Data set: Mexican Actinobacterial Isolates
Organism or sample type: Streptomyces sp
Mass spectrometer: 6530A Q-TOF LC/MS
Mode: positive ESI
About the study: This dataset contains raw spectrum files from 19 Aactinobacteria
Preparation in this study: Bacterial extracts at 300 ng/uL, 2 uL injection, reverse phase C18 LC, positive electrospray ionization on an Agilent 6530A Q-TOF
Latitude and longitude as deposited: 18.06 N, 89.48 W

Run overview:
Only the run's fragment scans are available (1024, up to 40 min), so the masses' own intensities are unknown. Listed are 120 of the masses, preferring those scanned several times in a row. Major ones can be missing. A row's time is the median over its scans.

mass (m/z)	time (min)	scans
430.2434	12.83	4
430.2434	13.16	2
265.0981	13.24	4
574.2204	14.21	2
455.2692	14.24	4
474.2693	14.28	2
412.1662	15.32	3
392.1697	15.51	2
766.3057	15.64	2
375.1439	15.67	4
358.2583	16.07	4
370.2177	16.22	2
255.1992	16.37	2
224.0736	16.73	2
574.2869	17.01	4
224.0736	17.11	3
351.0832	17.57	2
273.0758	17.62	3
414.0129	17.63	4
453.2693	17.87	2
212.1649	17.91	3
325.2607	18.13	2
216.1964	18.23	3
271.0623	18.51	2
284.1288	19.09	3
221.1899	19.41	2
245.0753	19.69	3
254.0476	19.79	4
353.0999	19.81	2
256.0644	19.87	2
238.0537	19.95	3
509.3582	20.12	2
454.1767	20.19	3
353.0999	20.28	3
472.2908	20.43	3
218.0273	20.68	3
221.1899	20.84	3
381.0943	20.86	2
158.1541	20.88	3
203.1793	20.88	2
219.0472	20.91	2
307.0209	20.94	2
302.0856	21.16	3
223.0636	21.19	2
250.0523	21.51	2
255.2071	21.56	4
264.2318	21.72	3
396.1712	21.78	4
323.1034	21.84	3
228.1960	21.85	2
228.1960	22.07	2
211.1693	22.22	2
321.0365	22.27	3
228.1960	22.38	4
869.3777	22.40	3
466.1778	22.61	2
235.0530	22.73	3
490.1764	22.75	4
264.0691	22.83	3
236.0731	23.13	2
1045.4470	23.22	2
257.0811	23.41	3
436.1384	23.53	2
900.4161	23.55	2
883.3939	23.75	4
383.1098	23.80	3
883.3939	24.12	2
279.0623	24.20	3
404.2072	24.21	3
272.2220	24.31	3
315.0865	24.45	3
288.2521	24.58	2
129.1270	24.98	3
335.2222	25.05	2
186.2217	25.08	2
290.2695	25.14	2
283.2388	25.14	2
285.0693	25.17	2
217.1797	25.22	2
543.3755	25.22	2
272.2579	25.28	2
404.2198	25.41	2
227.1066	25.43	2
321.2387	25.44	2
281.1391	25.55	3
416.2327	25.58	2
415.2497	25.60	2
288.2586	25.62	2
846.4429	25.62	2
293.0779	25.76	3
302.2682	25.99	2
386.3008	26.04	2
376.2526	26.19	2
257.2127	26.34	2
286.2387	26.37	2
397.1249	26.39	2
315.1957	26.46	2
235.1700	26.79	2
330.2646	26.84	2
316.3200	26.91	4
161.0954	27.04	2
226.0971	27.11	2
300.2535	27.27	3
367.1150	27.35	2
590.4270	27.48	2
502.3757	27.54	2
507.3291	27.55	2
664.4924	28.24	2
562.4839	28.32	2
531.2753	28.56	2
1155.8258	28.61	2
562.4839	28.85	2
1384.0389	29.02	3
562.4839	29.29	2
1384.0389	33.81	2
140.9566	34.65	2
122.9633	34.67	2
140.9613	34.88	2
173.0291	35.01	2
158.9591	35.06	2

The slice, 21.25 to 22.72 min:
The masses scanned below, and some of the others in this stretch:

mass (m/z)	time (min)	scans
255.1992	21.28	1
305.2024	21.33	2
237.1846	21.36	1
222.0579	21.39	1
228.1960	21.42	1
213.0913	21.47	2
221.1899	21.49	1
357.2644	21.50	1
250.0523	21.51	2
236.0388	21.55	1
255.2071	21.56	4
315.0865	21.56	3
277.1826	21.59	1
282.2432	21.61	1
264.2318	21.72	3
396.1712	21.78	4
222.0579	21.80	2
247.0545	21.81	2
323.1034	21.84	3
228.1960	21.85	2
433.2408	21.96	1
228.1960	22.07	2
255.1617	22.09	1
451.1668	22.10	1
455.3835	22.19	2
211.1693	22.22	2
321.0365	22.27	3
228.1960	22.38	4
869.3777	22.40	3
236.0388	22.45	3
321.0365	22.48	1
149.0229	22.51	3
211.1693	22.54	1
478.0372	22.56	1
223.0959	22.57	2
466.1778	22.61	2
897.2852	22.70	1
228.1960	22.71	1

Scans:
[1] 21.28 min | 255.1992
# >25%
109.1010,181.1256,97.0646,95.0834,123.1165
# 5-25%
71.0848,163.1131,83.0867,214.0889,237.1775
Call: Low-mass fragments fit 83.0867 C6H11+.

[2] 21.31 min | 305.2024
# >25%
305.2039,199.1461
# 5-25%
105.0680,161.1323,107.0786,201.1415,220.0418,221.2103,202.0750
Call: Tentative composition C21H25N2+.
Peaks: 105.0680 = C8H9+; 161.1323 = C12H17+; 199.1461 = C15H19+; 305.2039 = C21H25N2+ (precursor)
Ranked candidates for C21H24N2 [M+H]+: 0.14 Maritupirdine, Cc1ccc2c(c1)c1c(n2CCc2ccccc2)CCN(C)C1; 0.86 not listed

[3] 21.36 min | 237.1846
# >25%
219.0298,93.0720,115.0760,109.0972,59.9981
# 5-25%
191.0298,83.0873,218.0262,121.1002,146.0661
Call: Ion formula C15H25O2+; adduct and structure open. This scan alone may not settle the call. Some main peaks are unassigned, so the spectrum may be mixed.

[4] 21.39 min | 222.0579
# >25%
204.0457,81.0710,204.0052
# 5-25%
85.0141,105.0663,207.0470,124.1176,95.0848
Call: Tentative formulas, best first: C11H12NO2S+, score 0.86. The first would be C11H11NO2S as [M+H]+. Under C11H12NO2S+: fragment formulas: 204.0457 C11H10NOS+, 81.0710 C6H9+. Precursor loses H2O to 204.0457.

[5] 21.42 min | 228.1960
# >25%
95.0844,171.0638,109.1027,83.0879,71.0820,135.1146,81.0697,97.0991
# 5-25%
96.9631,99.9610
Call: Ion formula C13H26NO2+; adduct and structure open. Some main peaks are unassigned, so the spectrum may be mixed.

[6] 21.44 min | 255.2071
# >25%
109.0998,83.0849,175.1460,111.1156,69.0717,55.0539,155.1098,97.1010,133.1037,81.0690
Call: Tentative composition C14H27N2O2+.
Peaks: 55.0539 = C4H7+; 69.0717 = C5H9+; 81.0690 = C6H9+; 83.0849 = C6H11+; 97.1010 = C7H13+; 109.0998 = C8H13+; 111.1156 = C8H15+; 175.1460 = C13H19+

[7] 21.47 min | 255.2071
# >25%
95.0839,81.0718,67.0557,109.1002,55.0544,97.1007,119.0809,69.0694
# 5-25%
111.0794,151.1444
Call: Tentative composition C14H27N2O2+.
Peaks: 55.0544 = C4H7+; 67.0557 = C5H7+; 69.0694 = C5H9+; 95.0839 = C7H11+; 97.1007 = C7H13+; 109.1002 = C8H13+; 111.0794 = C7H11O+; 119.0809 = C4H11N2O2+

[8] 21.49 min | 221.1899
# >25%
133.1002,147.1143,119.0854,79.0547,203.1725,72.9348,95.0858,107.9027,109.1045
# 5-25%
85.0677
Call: Likely formula C15H24O ([M+H]+, ion C15H25O+). Some main peaks are unassigned, so the spectrum may be mixed.

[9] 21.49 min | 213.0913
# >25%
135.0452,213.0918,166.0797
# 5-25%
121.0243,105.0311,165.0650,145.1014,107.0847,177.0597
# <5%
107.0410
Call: Likely formula C14H12O2 ([M+H]+, ion C14H13O2+).
Peaks: 135.0452 = C8H7O2+ (C6H6 lost); 213.0918 = C14H13O2+ (precursor)
Ranked candidates for C14H12O2 [M+H]+: 0.26 (2-hydroxy-5-methylphenyl)-phenylmethanone, Cc1ccc(O)c(C(=O)c2ccccc2)c1; 0.08 4-Methoxybenzophenone, COc1ccc(C(=O)c2ccccc2)cc1; 0.66 not listed

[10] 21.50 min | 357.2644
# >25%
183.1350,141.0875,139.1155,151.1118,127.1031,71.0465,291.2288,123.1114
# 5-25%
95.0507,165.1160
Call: Low-mass fragments fit 95.0507 C6H7O+.

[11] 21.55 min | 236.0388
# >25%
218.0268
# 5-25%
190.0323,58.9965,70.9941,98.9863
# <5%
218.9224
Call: Tentative formulas, best first: C11H10NO3S+, score 0.84. The first would be C11H9NO3S as [M+H]+. Under C11H10NO3S+: fragments: 218.0268 C11H8NO2S+, 190.0323 C10H8NOS+, 70.9941 C3H3S+, 58.9965 C2H3S+. Precursor loses H2O to 218.0268, CH2O2 to 190.0323.

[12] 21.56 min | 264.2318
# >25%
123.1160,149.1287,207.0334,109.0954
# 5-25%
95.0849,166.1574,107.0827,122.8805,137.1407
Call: Tentative composition C17H30NO+. This scan alone may not settle the call.
Peaks: 95.0849 = C7H11+; 123.1160 = C9H15+; 166.1574 = C11H20N+ (C6H10O lost)

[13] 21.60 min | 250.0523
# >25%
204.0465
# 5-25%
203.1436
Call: [M+H]+ of C12H11NO3S; best candidate, uncertain: Zoliprofen, CC(C(=O)O)c1ccc(Oc2nccs2)cc1.
Peaks: 204.0465 = C11H10NOS+ (CH2O2 lost)

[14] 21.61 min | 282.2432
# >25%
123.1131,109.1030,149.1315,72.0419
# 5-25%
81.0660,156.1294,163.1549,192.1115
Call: Tentative composition C17H32NO2+. This scan alone may not settle the call. Some main peaks are unassigned, so the spectrum may be mixed.

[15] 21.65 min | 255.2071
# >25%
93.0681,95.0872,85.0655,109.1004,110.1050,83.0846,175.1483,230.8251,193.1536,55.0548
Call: Tentative composition C14H27N2O2+.
Peaks: 55.0548 = C4H7+; 83.0846 = C6H11+; 85.0655 = C5H9O+; 93.0681 = C7H9+; 95.0872 = C7H11+; 109.1004 = C8H13+; 175.1483 = C13H19+

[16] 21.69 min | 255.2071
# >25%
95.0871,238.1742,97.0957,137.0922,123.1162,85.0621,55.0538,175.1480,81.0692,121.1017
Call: Tentative composition C14H27N2O2+.
Peaks: 55.0538 = C4H7+; 81.0692 = C6H9+; 95.0871 = C7H11+; 121.1017 = C9H13+; 123.1162 = C9H15+; 175.1480 = C13H19+

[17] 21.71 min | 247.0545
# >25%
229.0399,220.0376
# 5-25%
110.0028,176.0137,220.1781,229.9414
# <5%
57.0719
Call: Tentative formulas, best first: C12H8FN2O3+, score 0.39.

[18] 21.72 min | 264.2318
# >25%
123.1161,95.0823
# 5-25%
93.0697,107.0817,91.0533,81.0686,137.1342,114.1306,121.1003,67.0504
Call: Tentative composition C17H30NO+.
Peaks: 81.0686 = C6H9+; 91.0533 = C7H7+; 93.0697 = C7H9+; 121.1003 = C9H13+; 123.1161 = C9H15+; 137.1342 = C10H17+

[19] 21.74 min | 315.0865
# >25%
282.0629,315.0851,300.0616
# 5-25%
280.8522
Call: Tentative composition C17H15O6+.

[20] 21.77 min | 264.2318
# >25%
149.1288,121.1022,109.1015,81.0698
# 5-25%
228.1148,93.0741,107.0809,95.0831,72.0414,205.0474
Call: Tentative composition C17H30NO+. This scan alone may not settle the call. Some main peaks are unassigned, so the spectrum may be mixed.

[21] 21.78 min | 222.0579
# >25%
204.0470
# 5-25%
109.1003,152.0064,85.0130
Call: Likely formula C11H11NO2S ([M+H]+, ion C11H12NO2S+). This scan alone may not settle the call.
Peaks: 204.0470 = C11H10NOS+ (H2O lost)

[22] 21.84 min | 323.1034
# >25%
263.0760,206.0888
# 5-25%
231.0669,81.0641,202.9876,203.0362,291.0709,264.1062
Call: Tentative composition C18H15N2O4+. This scan alone may not settle the call. Some main peaks are unassigned, so the spectrum may be mixed.

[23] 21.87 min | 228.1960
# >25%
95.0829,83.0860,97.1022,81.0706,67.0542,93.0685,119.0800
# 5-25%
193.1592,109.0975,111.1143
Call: Ion formula C13H26NO2+; adduct and structure open.
Peaks: 67.0542 = C5H7+; 81.0706 = C6H9+; 83.0860 = C6H11+; 93.0685 = C7H9+; 97.1022 = C7H13+; 193.1592 = C13H21O+ (H2O + NH3 lost)

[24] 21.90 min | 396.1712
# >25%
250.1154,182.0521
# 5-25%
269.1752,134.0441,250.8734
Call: Tentative composition C17H26N5O4S+. This scan alone may not settle the call.
Peaks: 250.1154 = C12H16N3O3+

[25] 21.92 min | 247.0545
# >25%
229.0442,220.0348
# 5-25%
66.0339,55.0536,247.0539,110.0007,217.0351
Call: Tentative formulas, best first: C8H11N2O7+, score 0.47. Precursor loses H2O to 229.0442. Low-mass fragments fit 55.0536 C4H7+.

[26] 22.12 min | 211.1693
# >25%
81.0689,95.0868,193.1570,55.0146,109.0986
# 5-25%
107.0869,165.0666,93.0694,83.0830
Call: Tentative composition C13H23O2+.
Peaks: 81.0689 = C6H9+; 93.0694 = C7H9+; 95.0868 = C7H11+; 107.0869 = C8H11+; 193.1570 = C13H21O+ (H2O lost)

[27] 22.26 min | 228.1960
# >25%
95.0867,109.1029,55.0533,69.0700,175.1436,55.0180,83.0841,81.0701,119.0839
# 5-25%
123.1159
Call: Ion formula C13H26NO2+; adduct and structure open. This scan alone may not settle the call.
Peaks: 55.0180 = C3H3O+; 55.0533 = C4H7+; 69.0700 = C5H9+; 81.0701 = C6H9+; 83.0841 = C6H11+; 95.0867 = C7H11+; 109.1029 = C8H13+; 119.0839 = C9H11+; 123.1159 = C9H15+

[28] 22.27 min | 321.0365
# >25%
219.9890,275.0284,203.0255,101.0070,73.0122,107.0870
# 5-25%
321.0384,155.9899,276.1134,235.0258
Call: Likely formula C14H12N2O3S2 ([M+H]+, ion C14H13N2O3S2+). Likely class: Carboxylic acids and derivatives.
Peaks: 73.0122 = C3H5S+; 101.0070 = C4H5OS+; 219.9890 = C10H6NOS2+; 235.0258 = C12H11OS2+ (C2H2N2O2 lost); 275.0284 = C13H11N2OS2+ (CH2O2 lost); 321.0384 = C14H13N2O3S2+ (precursor)
Ranked candidates for C14H12N2O3S2 [M+H]+: 0.15 CC1(C(=O)O)CSC(c2csc(-c3ccccc3O)n2)=N1 (in silico); 0.85 not listed

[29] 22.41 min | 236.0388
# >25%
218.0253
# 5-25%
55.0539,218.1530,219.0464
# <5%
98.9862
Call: Tentative formulas, best first: C11H10NO3S+, score 0.43. Low-mass fragments fit 55.0539 C4H7+.

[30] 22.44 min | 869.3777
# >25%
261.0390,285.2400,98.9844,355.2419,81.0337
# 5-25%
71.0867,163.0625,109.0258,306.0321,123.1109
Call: Low-mass fragments fit 71.0867 C5H11+.

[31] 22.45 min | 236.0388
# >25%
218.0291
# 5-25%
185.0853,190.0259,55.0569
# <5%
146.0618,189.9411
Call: Precursor loses H2O to 218.0291.

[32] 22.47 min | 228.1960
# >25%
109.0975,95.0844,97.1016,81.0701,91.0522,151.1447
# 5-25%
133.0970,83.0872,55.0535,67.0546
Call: Ion formula C13H26NO2+; adduct and structure open.
Peaks: 55.0535 = C4H7+; 67.0546 = C5H7+; 81.0701 = C6H9+; 83.0872 = C6H11+; 91.0522 = C7H7+; 95.0844 = C7H11+; 97.1016 = C7H13+

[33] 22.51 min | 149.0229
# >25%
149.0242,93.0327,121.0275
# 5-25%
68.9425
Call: Tentative composition C8H5O3+.
Peaks: 93.0327 = C6H5O+ (C2O2 lost); 121.0275 = C7H5O2+ (CO lost); 149.0242 = C8H5O3+ (precursor)

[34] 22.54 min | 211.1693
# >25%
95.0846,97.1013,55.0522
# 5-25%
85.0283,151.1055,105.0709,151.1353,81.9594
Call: Likely formula C13H22O2 ([M+H]+, ion C13H23O2+).
Peaks: 85.0283 = C4H5O2+; 95.0846 = C7H11+; 97.1013 = C7H13+; 105.0709 = C8H9+
Ranked candidates for C13H22O2 [M+H]+: 0.18 Bornyl propanoate, CCC(=O)OC1CC2CCC1(C)C2(C)C; 0.04 1-(4,6,6-trimethylcyclohex-3-en-1-yl)ethyl acetate, CC(=O)OC(C)C1CC=C(C)CC1(C)C; 0.78 not listed

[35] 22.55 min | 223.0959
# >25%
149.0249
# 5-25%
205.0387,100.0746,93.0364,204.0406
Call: Tentative composition C12H15O4+.
Peaks: 149.0249 = C8H5O3+ (C4H10O lost)
Ranked candidates for C12H14O4 [M+H]+: 0.37 Diethyl phthalate, CCOC(=O)c1ccccc1C(=O)OCC; 0.63 not listed

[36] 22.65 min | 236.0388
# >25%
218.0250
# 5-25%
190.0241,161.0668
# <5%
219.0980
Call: Tentative formulas, best first: C5H11NNaO8+, score 0.41; C11H10NO3S+, score 0.26.

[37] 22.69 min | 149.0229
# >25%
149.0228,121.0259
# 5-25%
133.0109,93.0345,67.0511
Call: Tentative composition C8H5O3+.

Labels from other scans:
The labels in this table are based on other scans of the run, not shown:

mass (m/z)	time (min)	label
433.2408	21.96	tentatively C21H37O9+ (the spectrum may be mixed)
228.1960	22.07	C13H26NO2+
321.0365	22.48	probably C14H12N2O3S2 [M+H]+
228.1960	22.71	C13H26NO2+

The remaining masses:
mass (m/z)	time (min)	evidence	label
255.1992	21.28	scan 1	not assigned
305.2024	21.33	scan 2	tentatively C21H25N2+
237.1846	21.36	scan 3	probably C15H25O2+ (the spectrum may be mixed)
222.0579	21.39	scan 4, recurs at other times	not assigned (perhaps background, or a peak's tail)
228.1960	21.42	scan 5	probably C13H26NO2+ (the spectrum may be mixed)
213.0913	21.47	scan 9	probably C14H12O2 [M+H]+
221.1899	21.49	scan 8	probably C15H24O [M+H]+ (the spectrum may be mixed)
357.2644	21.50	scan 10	not assigned
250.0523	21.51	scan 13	tentatively Zoliprofen, C12H11NO3S [M+H]+
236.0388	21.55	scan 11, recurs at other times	not assigned (perhaps background, or a peak's tail)
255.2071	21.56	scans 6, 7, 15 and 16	tentatively C14H27N2O2+
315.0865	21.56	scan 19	tentatively C17H15O6+
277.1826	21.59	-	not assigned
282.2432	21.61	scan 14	tentatively C17H32NO2+ (the spectrum may be mixed)
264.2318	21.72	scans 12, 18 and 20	tentatively C17H30NO+
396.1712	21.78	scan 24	tentatively C17H26N5O4S+
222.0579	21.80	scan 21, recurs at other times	probably C11H11NO2S [M+H]+ (perhaps background, or a peak's tail)
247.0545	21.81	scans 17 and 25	not assigned
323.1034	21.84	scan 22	tentatively C18H15N2O4+ (the spectrum may be mixed)
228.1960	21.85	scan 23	C13H26NO2+
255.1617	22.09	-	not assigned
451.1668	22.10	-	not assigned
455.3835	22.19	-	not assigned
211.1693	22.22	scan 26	tentatively C13H23O2+
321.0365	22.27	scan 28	probably C14H12N2O3S2 [M+H]+
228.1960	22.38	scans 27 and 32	probably C13H26NO2+
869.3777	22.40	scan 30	not assigned
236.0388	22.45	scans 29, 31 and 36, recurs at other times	not assigned (perhaps background, or a peak's tail)
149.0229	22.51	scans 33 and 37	tentatively C8H5O3+
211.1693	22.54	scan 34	probably C13H22O2 [M+H]+
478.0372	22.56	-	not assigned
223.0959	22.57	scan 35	tentatively C12H15O4+
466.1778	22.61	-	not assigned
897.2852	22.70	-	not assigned